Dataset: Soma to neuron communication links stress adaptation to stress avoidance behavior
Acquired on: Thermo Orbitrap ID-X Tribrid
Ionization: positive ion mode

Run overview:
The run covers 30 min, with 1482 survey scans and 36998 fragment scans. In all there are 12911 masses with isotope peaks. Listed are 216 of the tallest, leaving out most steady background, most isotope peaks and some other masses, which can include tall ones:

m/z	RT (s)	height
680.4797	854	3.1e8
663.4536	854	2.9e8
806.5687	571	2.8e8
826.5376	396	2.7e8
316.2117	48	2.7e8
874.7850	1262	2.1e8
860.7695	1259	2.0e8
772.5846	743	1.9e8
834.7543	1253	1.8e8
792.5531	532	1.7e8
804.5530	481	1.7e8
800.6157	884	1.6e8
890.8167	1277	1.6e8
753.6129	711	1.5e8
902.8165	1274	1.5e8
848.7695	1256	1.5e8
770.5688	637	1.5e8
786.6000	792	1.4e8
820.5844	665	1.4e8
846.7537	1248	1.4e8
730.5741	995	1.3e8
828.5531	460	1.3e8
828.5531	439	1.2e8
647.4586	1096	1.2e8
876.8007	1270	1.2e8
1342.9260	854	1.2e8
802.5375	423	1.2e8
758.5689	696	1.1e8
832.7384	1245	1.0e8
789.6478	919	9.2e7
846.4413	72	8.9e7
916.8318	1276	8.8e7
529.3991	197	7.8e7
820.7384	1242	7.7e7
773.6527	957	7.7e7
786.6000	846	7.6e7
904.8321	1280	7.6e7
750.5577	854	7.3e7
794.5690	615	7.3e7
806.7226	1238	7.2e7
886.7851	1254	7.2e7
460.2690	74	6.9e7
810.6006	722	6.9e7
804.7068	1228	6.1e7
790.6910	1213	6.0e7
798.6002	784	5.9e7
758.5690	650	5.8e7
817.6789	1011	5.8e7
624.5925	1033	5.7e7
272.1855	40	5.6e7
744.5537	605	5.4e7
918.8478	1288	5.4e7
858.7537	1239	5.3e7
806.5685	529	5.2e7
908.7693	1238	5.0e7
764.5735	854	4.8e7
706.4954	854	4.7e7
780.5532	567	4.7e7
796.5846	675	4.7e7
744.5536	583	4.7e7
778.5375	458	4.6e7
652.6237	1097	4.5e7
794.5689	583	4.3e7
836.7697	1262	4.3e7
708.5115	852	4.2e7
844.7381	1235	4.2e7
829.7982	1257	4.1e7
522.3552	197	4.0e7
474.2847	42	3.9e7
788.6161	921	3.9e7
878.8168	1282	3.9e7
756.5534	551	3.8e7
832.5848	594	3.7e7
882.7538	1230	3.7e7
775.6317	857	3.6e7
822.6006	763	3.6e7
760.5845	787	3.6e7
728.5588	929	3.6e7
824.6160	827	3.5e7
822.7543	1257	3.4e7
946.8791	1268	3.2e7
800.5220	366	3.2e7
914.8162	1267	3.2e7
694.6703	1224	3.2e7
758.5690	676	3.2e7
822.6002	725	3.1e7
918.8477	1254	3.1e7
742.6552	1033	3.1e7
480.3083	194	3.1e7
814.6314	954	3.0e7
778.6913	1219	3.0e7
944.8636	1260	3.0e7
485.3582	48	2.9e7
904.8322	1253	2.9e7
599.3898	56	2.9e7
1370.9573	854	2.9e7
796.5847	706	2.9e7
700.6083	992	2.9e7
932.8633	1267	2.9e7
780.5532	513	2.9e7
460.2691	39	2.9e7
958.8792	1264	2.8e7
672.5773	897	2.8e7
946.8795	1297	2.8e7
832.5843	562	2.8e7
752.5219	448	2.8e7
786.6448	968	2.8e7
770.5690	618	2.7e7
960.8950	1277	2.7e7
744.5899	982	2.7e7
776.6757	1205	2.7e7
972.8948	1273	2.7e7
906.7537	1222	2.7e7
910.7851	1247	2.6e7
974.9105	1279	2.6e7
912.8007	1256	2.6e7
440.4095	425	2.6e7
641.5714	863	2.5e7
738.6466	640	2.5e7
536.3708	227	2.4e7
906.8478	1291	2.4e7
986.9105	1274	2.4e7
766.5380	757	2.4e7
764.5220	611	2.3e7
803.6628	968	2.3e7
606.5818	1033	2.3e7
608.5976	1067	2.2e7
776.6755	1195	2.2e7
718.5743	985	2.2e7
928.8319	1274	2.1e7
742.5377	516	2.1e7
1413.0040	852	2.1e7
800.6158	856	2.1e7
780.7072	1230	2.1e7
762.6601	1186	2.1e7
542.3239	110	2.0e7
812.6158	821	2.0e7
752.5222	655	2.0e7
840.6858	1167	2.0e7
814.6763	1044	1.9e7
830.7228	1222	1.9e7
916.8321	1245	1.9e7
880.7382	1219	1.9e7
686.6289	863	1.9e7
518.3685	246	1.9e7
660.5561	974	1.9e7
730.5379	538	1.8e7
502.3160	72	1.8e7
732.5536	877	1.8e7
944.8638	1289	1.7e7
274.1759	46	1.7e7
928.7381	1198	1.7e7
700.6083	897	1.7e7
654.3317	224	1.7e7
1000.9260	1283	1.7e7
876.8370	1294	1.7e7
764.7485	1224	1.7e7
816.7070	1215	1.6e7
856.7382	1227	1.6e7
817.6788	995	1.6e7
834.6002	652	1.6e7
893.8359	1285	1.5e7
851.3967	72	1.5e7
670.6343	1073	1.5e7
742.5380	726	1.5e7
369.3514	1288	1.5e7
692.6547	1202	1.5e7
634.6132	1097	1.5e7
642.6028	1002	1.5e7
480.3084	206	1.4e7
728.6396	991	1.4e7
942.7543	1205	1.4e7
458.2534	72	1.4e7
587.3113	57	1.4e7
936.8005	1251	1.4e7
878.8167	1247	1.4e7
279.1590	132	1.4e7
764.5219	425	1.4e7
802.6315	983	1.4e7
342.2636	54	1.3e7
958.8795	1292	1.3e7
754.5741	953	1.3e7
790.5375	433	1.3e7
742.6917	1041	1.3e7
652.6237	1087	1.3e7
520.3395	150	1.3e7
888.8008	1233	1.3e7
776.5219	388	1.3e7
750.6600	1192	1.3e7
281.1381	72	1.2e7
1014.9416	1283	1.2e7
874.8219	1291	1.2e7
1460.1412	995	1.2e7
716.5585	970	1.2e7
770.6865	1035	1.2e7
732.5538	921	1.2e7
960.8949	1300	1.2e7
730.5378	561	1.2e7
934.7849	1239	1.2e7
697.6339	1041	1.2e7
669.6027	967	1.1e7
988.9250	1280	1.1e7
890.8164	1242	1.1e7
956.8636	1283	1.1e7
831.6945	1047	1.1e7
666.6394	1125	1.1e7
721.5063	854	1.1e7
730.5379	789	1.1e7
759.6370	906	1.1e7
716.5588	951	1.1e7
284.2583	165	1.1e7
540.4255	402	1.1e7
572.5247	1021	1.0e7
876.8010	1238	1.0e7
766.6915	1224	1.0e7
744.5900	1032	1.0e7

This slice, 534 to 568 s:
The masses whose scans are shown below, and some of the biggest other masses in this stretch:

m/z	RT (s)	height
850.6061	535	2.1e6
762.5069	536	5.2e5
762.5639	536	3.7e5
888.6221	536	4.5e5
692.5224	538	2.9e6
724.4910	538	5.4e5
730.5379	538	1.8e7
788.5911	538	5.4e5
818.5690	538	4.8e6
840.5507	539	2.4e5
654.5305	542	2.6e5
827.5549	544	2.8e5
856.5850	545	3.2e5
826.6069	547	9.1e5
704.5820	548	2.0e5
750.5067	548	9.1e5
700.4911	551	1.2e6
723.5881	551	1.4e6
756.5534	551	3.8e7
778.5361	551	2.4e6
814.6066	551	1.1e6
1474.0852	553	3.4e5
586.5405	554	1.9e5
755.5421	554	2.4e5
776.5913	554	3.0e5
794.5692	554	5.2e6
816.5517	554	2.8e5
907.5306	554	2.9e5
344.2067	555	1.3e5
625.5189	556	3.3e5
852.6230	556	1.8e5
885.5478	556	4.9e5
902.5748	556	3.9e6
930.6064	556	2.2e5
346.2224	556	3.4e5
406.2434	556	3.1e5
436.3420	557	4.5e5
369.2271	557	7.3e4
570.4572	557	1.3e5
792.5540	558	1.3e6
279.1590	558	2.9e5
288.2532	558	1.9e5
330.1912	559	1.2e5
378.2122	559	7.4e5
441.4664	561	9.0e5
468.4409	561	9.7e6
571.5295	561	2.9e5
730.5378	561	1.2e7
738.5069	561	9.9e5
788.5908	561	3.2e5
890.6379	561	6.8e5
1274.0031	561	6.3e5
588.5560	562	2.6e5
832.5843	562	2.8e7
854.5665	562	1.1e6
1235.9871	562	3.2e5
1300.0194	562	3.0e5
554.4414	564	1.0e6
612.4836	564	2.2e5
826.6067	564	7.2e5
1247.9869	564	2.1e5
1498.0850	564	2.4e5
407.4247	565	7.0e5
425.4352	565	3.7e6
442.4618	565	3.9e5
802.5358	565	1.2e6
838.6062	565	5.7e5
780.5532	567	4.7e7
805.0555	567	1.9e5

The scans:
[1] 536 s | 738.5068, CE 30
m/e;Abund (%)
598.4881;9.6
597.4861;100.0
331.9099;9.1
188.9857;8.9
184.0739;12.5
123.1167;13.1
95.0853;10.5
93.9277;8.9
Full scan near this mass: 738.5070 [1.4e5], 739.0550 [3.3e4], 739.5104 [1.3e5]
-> Ion formula C41H73NO8P+; adduct and structure open. Estimated probability 0.97. Class: Glycerophospholipids.
Assigned peaks: m/z 597.4861 C39H65O4+ loss of C2H8NO4P; m/z 184.0739 C5H15NO4P+; m/z 123.1167 C9H15+; m/z 95.0853 C7H11+

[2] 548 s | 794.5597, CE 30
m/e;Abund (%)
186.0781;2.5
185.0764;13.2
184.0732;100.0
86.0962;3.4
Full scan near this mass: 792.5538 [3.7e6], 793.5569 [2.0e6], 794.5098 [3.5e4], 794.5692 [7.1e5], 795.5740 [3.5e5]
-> Best ion formula, uncertain: C45H79NO8P+.

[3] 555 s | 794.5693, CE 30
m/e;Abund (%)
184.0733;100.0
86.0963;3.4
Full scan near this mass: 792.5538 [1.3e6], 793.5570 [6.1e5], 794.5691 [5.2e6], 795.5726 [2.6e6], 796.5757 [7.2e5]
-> C45H81NO8P+; most likely C45H80NO8P as [M+H]+. No structure assigned. Estimated probability 1.00. Class: Glycerophospholipids.
Assigned peaks: m/z 184.0733 C5H15NO4P+

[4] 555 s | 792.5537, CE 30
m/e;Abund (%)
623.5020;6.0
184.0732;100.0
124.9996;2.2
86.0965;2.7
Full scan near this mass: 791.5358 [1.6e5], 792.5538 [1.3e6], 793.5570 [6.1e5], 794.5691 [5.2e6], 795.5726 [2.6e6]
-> Ion formula C45H79NO8P+; adduct and structure open. Estimated probability 0.99. Class: Glycerophospholipids.
Assigned peaks: m/z 623.5020 C41H67O4+ loss of C4H12NO4P; m/z 184.0732 C5H15NO4P+

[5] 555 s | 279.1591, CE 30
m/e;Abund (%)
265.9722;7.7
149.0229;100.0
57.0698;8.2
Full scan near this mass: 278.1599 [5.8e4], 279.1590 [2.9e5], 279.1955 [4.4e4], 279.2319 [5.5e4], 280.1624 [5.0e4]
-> Ion formula C16H23O4+; adduct and structure open. Estimated probability 1.00. Class: Benzene and substituted derivatives.
Structure candidates for C16H22O4 [M+H]+, most likely first: 32% Dibutyl phthalate, CCCCOC(=O)c1ccccc1C(=O)OCCCC; 9% Diisobutyl phthalate, CC(C)COC(=O)c1ccccc1C(=O)OCC(C)C; 7% Octyl hydrogen phthalate, CCCCCCCCOC(=O)c1ccccc1C(=O)O; 52% not listed
Assigned peaks: m/z 149.0229 C8H5O3+ loss of C8H18O; m/z 57.0698 C4H9+

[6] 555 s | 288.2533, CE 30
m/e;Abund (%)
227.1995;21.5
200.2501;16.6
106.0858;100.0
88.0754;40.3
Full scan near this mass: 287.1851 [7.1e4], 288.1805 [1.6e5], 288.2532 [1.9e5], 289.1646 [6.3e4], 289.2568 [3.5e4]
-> Lauryl diethanolamide, CCCCCCCCCCCC(=O)N(CCO)CCO or a close isomer (C16H33NO3, [M+H]+). Estimated probability 0.99. Class: Fatty Acyls.
Structure candidates for C16H33NO3 [M+H]+, most likely first: 16% Lauryl diethanolamide, CCCCCCCCCCCC(=O)N(CCO)CCO; 84% not listed
Assigned peaks: m/z 227.1995 C14H27O2+ loss of C2H7NO; m/z 106.0858 C4H12NO2+ loss of C12H22O; m/z 88.0754 C4H10NO+

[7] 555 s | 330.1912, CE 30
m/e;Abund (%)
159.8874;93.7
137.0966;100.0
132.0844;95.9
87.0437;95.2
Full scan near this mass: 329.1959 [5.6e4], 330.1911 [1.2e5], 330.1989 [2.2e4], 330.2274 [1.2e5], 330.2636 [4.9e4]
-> Best ion formula, uncertain: C16H28NO6+. This scan alone may not settle the call. Estimated probability 0.88. The spectrum may be mixed.
Assigned peaks: m/z 137.0966 C9H13O+ loss of C7H15NO5; m/z 87.0437 C4H7O2+

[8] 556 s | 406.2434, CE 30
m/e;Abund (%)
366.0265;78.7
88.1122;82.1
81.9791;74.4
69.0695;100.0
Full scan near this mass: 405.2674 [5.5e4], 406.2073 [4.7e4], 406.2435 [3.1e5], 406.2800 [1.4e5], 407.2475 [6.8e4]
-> Best ion formula, uncertain: C19H36NO8+. This scan alone may not settle the call. Estimated probability 0.75.
Assigned peaks: m/z 69.0695 C5H9+

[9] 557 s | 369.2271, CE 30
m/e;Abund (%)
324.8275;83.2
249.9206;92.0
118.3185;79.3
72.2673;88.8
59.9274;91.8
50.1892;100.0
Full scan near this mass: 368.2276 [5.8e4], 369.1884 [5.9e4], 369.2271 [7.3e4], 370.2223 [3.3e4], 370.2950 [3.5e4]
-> Best ion formula, uncertain: C20H33O6+. Another ion of the same compound would help confirm this. Much of the strong signal is not assigned to this ion. The spectrum may be mixed.

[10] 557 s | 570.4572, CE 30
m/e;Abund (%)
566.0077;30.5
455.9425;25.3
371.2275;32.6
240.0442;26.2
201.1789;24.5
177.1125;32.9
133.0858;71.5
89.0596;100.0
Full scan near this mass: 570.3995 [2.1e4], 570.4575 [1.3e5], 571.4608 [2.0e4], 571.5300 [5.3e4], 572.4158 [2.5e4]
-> C29H64NO9+; most likely C29H60O9 as [M+NH4]+. No structure assigned. Estimated probability 0.91. Class: Organooxygen compounds.
Structure candidates for C29H60O9 [M+NH4]+, most likely first: 26% CCCCCCCCCCCC(C)OCCOCCOCCOCCOCCOCCOCCOCCO; 14% CCCCCCCCCCCCCOCCOCCOCCOCCOCCOCCOCCOCCO; 4% CCCCCCCCCCC(CC)OCCOCCOCCOCCOCCOCCOCCOCCO (in silico); 3% CCCCCCC(CCCCCC)OCCOCCOCCOCCOCCOCCOCCOCCO (in silico); 53% not listed
Assigned peaks: m/z 371.2275 C16H35O9+ loss of C13H29N; m/z 177.1125 C8H17O4+; m/z 133.0858 C6H13O3+; m/z 89.0596 C4H9O2+

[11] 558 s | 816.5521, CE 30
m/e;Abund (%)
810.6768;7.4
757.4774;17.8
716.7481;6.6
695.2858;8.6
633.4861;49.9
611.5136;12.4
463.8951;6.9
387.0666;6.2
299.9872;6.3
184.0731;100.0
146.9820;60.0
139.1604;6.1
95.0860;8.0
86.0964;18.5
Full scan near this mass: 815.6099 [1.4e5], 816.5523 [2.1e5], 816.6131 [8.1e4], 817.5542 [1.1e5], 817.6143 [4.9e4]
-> Best ion formula, uncertain: C45H80NNaO8P+. Estimated probability 0.82. Class: Glycerophospholipids. This scan alone may not settle the call.
Assigned peaks: m/z 757.4774 C42H71NaO8P+ loss of C3H9N; m/z 633.4861 C42H65O4+; m/z 299.9872 C8H8NNaO8P+; m/z 146.9820 C2H5NaO4P+; m/z 95.0860 C7H11+; m/z 86.0964 C5H12N+

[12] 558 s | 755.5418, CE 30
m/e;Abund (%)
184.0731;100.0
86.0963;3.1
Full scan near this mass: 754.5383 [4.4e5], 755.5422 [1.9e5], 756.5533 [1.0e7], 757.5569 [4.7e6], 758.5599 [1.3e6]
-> Tentatively CCCCCC=CCC=CCC=CCC=CCCCC(=O)OCC(COP(=O)(O)OCCN(C)C)OC(=O)CCCCCCCCCCCCCC or a related isomer (C42H76NO8P, [M+H]+). Estimated probability 0.52. Class: Glycerophospholipids. The selected precursor is its M+1 isotope peak.

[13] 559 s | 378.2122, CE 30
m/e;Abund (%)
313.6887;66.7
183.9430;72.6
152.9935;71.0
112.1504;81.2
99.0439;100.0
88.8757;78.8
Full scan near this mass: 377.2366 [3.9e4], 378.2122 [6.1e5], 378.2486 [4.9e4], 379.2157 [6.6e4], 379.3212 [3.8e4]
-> Best ion formula, uncertain: C17H32NO8+. This scan alone may not settle the call. Much of the strong signal is not assigned to this ion.

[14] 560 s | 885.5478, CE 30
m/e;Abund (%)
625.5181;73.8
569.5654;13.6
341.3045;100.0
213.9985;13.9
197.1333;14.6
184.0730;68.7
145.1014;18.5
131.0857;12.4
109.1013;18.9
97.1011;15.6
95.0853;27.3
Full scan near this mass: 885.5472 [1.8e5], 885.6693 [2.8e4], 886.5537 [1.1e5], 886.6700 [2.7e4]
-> Low-mass fragments fit 131.0857 C10H11+, 109.1013 C8H13+, 97.1011 C7H13+, 95.0853 C7H11+.

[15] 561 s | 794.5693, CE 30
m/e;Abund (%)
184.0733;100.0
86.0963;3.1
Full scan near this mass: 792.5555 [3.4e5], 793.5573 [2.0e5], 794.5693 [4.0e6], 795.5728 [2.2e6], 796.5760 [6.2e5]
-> C45H81NO8P+; most likely C45H80NO8P as [M+H]+. No structure assigned. Estimated probability 1.00. Class: Glycerophospholipids.
Assigned peaks: m/z 184.0733 C5H15NO4P+

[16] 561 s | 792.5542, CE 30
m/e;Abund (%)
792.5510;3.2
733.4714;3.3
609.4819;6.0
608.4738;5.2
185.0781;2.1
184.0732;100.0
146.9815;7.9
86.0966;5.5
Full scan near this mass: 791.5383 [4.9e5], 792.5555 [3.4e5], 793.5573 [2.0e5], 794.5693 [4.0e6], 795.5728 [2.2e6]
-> Best ion formula, uncertain: C45H79NO8P+.
Assigned peaks: m/z 792.5510 precursor; m/z 184.0732 C5H15NO4P+; m/z 86.0966 C5H12N+

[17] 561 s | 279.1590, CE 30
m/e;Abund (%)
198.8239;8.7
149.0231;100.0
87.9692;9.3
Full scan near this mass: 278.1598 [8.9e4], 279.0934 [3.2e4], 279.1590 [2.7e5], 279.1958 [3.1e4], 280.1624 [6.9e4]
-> Ion formula C16H23O4+; adduct and structure open. Estimated probability 0.92. Class: Benzene and substituted derivatives.
Structure candidates for C16H22O4 [M+H]+, most likely first: 26% Dibutyl phthalate, CCCCOC(=O)c1ccccc1C(=O)OCCCC; 5% Diisobutyl phthalate, CC(C)COC(=O)c1ccccc1C(=O)OCC(C)C; 5% Octyl hydrogen phthalate, CCCCCCCCOC(=O)c1ccccc1C(=O)O; 4% MEHP, CCCCC(CC)COC(=O)c1ccccc1C(=O)O; 60% not listed
Assigned peaks: m/z 149.0231 C8H5O3+ loss of C8H18O

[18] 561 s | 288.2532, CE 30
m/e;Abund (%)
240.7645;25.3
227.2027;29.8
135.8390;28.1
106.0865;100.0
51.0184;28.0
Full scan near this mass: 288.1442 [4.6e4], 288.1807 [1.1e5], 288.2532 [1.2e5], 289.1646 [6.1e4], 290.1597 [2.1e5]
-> Tentatively Lauryl diethanolamide, CCCCCCCCCCCC(=O)N(CCO)CCO or a related isomer (C16H33NO3, [M+H]+). The spectrum may be mixed.

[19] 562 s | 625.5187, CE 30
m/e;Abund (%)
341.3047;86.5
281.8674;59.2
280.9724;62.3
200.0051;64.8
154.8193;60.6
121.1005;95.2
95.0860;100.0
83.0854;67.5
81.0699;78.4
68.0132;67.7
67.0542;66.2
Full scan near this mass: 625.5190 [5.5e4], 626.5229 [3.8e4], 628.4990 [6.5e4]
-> Best ion formula, uncertain: C41H69O4+.
Assigned peaks: m/z 341.3047 C21H41O3+; m/z 121.1005 C9H13+; m/z 95.0860 C7H11+; m/z 83.0854 C6H11+; m/z 81.0699 C6H9+; m/z 67.0542 C5H7+

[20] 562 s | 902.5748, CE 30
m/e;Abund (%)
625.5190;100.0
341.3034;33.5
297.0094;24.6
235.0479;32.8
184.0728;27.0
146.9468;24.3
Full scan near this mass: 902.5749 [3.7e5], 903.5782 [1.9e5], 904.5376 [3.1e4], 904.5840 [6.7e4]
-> Best ion formula, uncertain: C47H85NO13P+. Estimated probability 0.53.
Assigned peaks: m/z 625.5190 C41H69O4+; m/z 341.3034 C21H41O3+; m/z 235.0479 C11H9NO5+•; m/z 184.0728 C5H15NO4P+; m/z 146.9468 C3O5P+

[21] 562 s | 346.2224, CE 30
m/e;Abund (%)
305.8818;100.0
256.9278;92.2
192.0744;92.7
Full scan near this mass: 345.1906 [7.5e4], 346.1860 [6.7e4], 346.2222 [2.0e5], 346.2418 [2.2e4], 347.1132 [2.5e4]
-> Best ion formula, uncertain: C17H32NO6+. This scan alone may not settle the call. Much of the strong signal is not assigned to this ion.

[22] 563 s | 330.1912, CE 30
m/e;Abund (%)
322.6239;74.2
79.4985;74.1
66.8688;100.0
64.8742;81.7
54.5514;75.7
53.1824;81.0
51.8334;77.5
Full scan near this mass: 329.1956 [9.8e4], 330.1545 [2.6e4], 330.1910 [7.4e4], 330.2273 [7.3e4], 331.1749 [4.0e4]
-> Best ion formula, uncertain: C16H28NO6+. This scan alone may not settle the call. Much of the strong signal is not assigned to this ion. The spectrum may be mixed.

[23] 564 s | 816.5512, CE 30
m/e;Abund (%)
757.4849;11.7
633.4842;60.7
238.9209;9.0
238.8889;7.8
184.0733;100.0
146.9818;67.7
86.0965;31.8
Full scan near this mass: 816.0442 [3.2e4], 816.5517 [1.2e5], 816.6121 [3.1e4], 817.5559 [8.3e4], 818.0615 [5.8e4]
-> Best ion formula, uncertain: C45H80NNaO8P+. Estimated probability 0.82. Class: Glycerophospholipids. This scan alone may not settle the call.
Assigned peaks: m/z 146.9818 C2H5NaO4P+; m/z 86.0965 C5H12N+

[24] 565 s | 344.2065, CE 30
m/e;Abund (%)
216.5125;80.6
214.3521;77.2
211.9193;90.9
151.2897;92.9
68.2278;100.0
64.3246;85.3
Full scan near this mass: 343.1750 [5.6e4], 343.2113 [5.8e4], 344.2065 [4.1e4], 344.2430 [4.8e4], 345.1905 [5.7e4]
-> Best ion formula, uncertain: C17H30NO6+. Another ion of the same compound would help confirm this. Much of the strong signal is not assigned to this ion. The spectrum may be mixed.

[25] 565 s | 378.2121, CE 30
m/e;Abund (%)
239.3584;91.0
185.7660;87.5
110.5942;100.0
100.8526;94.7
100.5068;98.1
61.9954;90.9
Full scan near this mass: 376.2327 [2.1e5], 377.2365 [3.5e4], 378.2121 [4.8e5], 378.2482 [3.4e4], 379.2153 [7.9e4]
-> Ion formula C17H32NO8+; adduct and structure open. This scan alone may not settle the call. Much of the strong signal is not assigned to this ion.

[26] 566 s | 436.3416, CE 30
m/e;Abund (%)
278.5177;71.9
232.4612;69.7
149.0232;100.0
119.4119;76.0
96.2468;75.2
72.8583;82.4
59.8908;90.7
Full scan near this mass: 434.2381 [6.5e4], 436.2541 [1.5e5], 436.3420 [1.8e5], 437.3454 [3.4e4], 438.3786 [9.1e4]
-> Ion formula C26H46NO4+; adduct and structure open. This scan alone may not settle the call. Much of the strong signal is not assigned to this ion.

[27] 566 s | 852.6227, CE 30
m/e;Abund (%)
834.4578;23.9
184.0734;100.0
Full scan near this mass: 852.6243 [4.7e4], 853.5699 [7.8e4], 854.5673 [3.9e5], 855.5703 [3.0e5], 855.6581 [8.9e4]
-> Best ion formula, uncertain: C47H87N3O8P+. Another ion of the same compound would help confirm this. Estimated probability 0.80.
Assigned peaks: m/z 184.0734 C5H15NO4P+

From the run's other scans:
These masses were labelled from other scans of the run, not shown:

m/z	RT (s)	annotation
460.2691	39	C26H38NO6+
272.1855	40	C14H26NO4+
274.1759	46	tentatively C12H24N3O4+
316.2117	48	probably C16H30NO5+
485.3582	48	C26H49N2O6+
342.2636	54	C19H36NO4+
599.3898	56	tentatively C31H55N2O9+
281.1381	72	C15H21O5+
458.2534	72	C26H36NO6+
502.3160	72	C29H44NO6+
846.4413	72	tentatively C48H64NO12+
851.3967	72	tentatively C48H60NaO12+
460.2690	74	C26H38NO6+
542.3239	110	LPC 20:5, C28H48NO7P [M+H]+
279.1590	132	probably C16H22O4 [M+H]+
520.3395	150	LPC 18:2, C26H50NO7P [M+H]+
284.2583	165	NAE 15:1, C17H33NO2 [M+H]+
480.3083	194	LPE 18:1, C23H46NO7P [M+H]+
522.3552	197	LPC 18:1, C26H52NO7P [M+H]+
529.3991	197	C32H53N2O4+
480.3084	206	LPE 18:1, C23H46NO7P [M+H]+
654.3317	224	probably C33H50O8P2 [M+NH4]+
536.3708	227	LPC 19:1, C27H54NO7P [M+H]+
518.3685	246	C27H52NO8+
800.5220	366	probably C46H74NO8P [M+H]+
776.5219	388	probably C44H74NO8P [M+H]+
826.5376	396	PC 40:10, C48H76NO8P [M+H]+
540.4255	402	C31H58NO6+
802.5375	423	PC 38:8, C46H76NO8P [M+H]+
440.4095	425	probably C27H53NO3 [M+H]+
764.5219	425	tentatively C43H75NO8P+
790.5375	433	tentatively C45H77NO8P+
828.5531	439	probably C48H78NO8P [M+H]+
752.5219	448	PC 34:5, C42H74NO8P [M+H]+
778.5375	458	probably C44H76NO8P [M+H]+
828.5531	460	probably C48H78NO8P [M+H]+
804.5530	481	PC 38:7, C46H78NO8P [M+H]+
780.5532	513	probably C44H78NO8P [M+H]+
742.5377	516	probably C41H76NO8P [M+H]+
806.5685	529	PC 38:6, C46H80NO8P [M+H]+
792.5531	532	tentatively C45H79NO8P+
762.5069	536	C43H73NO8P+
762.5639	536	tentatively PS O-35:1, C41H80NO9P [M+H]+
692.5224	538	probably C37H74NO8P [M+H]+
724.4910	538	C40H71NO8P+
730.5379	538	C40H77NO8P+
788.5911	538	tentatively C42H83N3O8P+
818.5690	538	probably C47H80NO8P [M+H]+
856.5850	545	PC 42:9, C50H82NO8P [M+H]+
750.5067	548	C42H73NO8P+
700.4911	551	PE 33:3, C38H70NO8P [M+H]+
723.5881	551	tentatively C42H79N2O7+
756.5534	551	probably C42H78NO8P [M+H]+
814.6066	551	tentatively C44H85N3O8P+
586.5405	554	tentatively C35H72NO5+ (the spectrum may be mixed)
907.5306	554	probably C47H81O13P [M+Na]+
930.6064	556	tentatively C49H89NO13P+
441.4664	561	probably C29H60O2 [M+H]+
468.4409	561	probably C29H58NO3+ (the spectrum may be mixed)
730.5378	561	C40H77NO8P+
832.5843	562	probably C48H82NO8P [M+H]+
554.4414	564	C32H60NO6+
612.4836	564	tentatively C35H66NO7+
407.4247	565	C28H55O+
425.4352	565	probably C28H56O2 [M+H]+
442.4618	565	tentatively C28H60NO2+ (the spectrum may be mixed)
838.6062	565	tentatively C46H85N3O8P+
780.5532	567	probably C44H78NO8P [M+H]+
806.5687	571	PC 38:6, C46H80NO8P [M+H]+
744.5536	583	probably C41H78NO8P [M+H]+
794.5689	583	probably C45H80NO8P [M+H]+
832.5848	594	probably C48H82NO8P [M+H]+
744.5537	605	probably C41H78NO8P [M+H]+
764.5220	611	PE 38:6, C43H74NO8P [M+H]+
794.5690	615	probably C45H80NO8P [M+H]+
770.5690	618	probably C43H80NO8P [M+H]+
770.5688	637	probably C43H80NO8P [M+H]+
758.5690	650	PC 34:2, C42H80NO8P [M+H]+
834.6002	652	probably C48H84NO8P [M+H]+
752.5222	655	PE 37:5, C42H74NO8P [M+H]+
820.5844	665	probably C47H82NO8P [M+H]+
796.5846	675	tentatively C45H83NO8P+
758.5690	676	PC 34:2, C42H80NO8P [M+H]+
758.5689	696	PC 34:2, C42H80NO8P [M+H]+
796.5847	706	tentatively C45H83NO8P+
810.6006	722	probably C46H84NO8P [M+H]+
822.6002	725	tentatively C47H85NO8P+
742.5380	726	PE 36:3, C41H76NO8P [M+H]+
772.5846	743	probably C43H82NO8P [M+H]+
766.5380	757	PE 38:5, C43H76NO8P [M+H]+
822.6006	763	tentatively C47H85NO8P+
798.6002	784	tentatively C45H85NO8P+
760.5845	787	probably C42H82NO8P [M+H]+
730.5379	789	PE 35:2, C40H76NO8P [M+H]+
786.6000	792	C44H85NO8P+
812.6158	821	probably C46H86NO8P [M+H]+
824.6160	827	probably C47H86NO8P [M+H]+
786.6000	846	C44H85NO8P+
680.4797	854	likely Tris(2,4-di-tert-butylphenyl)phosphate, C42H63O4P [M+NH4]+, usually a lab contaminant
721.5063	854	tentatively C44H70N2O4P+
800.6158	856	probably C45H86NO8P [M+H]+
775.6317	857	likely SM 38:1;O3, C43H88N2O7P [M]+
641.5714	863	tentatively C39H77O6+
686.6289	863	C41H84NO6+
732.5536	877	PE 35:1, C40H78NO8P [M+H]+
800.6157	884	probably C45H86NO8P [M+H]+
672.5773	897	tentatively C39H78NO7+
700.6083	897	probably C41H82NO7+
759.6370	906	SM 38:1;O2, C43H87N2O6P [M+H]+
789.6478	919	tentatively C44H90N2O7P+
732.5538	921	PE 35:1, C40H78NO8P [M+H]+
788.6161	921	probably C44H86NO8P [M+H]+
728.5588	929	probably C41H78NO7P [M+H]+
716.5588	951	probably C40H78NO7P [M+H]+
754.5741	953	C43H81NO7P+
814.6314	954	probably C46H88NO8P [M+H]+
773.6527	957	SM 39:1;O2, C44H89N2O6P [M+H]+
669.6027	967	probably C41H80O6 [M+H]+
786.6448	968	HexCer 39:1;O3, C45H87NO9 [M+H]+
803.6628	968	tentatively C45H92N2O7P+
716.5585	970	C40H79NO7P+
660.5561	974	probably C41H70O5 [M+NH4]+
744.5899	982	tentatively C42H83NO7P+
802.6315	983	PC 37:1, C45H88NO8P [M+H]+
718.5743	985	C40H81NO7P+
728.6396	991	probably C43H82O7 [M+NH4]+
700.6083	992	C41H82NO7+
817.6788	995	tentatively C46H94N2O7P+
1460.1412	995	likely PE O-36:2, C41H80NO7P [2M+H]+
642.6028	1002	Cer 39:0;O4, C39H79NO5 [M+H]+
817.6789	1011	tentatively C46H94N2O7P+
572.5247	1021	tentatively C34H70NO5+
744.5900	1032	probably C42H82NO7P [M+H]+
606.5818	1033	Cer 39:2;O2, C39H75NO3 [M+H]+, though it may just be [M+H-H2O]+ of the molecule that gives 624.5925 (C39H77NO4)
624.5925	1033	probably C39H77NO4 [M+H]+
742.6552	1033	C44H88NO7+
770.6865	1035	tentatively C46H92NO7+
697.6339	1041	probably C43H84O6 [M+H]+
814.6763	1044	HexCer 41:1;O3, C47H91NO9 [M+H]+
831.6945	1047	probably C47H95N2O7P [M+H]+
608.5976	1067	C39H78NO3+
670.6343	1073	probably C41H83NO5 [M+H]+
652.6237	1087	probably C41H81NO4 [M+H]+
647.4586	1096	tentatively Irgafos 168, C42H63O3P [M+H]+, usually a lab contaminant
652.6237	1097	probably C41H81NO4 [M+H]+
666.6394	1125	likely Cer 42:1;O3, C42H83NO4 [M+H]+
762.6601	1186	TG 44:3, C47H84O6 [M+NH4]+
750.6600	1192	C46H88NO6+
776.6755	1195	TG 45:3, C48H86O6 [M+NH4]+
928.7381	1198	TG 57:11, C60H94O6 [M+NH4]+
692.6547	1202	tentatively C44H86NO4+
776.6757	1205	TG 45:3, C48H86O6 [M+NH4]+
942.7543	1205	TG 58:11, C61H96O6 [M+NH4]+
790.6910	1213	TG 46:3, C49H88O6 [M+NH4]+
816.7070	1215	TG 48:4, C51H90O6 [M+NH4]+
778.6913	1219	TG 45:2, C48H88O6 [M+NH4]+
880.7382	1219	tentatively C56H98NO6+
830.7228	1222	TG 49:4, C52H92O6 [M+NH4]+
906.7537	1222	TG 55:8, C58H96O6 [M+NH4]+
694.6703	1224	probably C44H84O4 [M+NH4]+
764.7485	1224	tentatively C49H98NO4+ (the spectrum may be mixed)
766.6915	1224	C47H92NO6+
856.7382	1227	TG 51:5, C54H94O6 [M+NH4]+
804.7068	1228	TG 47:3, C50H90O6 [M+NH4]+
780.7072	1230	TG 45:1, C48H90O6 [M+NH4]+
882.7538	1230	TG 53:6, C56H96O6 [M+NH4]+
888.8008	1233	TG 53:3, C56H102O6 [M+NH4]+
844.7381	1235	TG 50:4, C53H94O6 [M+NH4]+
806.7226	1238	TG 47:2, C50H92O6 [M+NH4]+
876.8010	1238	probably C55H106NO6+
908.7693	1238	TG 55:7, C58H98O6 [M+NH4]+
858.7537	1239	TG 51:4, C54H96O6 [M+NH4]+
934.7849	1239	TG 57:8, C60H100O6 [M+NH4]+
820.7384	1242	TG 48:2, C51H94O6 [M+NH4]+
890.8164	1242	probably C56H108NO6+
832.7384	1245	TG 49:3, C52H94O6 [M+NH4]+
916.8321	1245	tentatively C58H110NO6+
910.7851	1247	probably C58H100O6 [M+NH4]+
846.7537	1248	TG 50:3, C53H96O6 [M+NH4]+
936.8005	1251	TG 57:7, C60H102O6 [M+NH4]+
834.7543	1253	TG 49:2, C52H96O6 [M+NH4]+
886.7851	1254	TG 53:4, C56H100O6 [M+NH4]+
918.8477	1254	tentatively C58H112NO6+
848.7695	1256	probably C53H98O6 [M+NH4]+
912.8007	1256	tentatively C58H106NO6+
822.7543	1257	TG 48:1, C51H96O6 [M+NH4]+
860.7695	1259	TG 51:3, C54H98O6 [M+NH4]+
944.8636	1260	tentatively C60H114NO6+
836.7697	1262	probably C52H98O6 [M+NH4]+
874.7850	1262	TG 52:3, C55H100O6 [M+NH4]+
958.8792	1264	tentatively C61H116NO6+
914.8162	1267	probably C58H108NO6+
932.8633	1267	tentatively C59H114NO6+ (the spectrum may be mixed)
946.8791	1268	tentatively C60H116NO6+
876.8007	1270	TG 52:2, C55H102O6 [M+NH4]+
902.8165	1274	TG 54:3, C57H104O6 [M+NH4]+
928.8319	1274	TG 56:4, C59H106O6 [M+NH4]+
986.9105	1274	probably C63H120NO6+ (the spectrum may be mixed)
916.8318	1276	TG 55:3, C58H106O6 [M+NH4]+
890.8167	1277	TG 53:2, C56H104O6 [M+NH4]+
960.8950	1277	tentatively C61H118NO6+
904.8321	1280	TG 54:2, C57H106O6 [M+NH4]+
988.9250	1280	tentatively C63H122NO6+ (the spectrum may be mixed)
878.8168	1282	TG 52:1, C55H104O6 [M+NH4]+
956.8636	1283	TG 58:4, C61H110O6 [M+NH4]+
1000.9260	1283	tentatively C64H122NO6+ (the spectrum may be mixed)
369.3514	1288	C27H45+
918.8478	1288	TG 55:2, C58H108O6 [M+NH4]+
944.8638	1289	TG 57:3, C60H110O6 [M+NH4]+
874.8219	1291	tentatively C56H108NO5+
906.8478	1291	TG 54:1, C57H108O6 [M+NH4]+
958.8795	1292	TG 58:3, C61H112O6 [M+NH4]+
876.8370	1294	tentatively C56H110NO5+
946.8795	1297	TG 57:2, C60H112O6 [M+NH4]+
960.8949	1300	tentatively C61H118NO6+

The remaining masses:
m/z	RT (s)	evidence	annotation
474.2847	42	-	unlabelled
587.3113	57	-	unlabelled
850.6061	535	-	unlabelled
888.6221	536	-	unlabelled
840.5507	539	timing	probably [M+Na]+ of the molecule that gives 818.5690 (C47H80NO8P)
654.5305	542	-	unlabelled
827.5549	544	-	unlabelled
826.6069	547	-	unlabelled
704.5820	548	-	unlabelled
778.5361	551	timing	probably [M+Na]+ of the molecule that gives 756.5534 (C42H78NO8P)
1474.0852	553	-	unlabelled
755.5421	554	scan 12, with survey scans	probably an isotope peak of 754.5384
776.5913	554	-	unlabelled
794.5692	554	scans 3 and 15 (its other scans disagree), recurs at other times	probably C45H80NO8P [M+H]+ (perhaps background, or a peak's tail)
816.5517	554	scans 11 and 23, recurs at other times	tentatively C45H80NNaO8P+ (perhaps background, or a peak's tail)
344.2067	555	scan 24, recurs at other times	tentatively C17H30NO6+ (the spectrum may be mixed) (perhaps background, or a peak's tail)
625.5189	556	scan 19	tentatively C41H69O4+
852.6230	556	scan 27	tentatively C47H87N3O8P+
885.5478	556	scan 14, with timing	probably [M+H]+ of the molecule that gives 907.5306 (C47H81O13P)
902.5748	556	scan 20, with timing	probably [M+NH4]+ of the molecule that gives 907.5306 (C47H81O13P)
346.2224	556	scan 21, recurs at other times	tentatively C17H32NO6+ (the spectrum may be mixed) (perhaps background, or a peak's tail)
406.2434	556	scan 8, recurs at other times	tentatively C19H36NO8+ (perhaps background, or a peak's tail)
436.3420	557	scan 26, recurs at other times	probably C26H46NO4+ (the spectrum may be mixed) (perhaps background, or a peak's tail)
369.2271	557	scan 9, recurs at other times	tentatively C20H33O6+ (the spectrum may be mixed) (perhaps background, or a peak's tail)
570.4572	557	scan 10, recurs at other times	probably C29H60O9 [M+NH4]+ (perhaps background, or a peak's tail)
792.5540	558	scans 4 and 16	C45H79NO8P+
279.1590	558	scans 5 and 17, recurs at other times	C16H23O4+ (perhaps background, or a peak's tail)
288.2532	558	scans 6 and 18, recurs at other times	Lauryl diethanolamide or an isomer, C16H33NO3 [M+H]+, usually a lab contaminant (perhaps background, or a peak's tail)
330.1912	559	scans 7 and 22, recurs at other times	tentatively C16H28NO6+ (the spectrum may be mixed) (perhaps background, or a peak's tail)
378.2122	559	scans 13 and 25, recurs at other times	tentatively C17H32NO8+ (the spectrum may be mixed) (perhaps background, or a peak's tail)
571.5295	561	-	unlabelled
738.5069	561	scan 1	C41H73NO8P+
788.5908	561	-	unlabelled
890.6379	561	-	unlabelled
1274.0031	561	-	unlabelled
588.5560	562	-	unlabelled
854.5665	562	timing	probably [M+Na]+ of the molecule that gives 832.5843 (C48H82NO8P)
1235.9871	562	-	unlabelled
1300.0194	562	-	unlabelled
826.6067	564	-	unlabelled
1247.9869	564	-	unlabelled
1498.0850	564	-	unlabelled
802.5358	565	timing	probably [M+Na]+ of the molecule that gives 780.5532 (C44H78NO8P)
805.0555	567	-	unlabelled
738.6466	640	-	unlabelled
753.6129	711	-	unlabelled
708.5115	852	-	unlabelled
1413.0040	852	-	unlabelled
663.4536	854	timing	probably [M+H]+ of the molecule that gives 680.4797 (likely Tris(2,4-di-tert-butylphenyl)phosphate), usually a lab contaminant
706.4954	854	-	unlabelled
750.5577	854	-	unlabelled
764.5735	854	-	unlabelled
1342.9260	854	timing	probably [2M+NH4]+ of the molecule that gives 680.4797 (likely Tris(2,4-di-tert-butylphenyl)phosphate), usually a lab contaminant
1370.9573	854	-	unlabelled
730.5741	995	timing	probably [M+H]+ of the molecule that gives 1460.1412 (likely PE O-36:2)
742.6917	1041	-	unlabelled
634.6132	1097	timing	probably [M+H-H2O]+ of the molecule that gives 652.6237 (C41H81NO4)
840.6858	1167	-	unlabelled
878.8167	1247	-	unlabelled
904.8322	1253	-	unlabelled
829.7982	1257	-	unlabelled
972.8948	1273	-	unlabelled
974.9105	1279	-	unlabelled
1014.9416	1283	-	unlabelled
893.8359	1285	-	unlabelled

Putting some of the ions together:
- At 538 s, 2 masses probably come from one molecule, C47H80NO8P: 818.5690 [M+H]+ and 840.5507 [M+Na]+.
- At 551 s, 2 masses probably come from one molecule, C42H78NO8P: 756.5534 [M+H]+ and 778.5361 [M+Na]+.
- At 554 s, 3 masses probably come from one molecule, C47H81O13P: 907.5306 [M+Na]+, 885.5478 [M+H]+ and 902.5748 [M+NH4]+.
- At 562 s, 2 masses probably come from one molecule, C48H82NO8P: 832.5843 [M+H]+ and 854.5665 [M+Na]+.
- At 567 s, 2 masses probably come from one molecule, C44H78NO8P: 780.5532 [M+H]+ and 802.5358 [M+Na]+.
- At 854 s, 3 masses probably come from one molecule, likely Tris(2,4-di-tert-butylphenyl)phosphate (C42H63O4P), usually a lab contaminant: 680.4797 [M+NH4]+, 663.4536 [M+H]+ and 1342.9260 [2M+NH4]+.
- At 995 s, 2 masses probably come from one molecule, likely PE O-36:2 (C41H80NO7P): 1460.1412 [2M+H]+ and 730.5741 [M+H]+.
- At 1097 s, 2 masses probably come from one molecule, C41H81NO4: 652.6237 [M+H]+ and 634.6132 [M+H-H2O]+.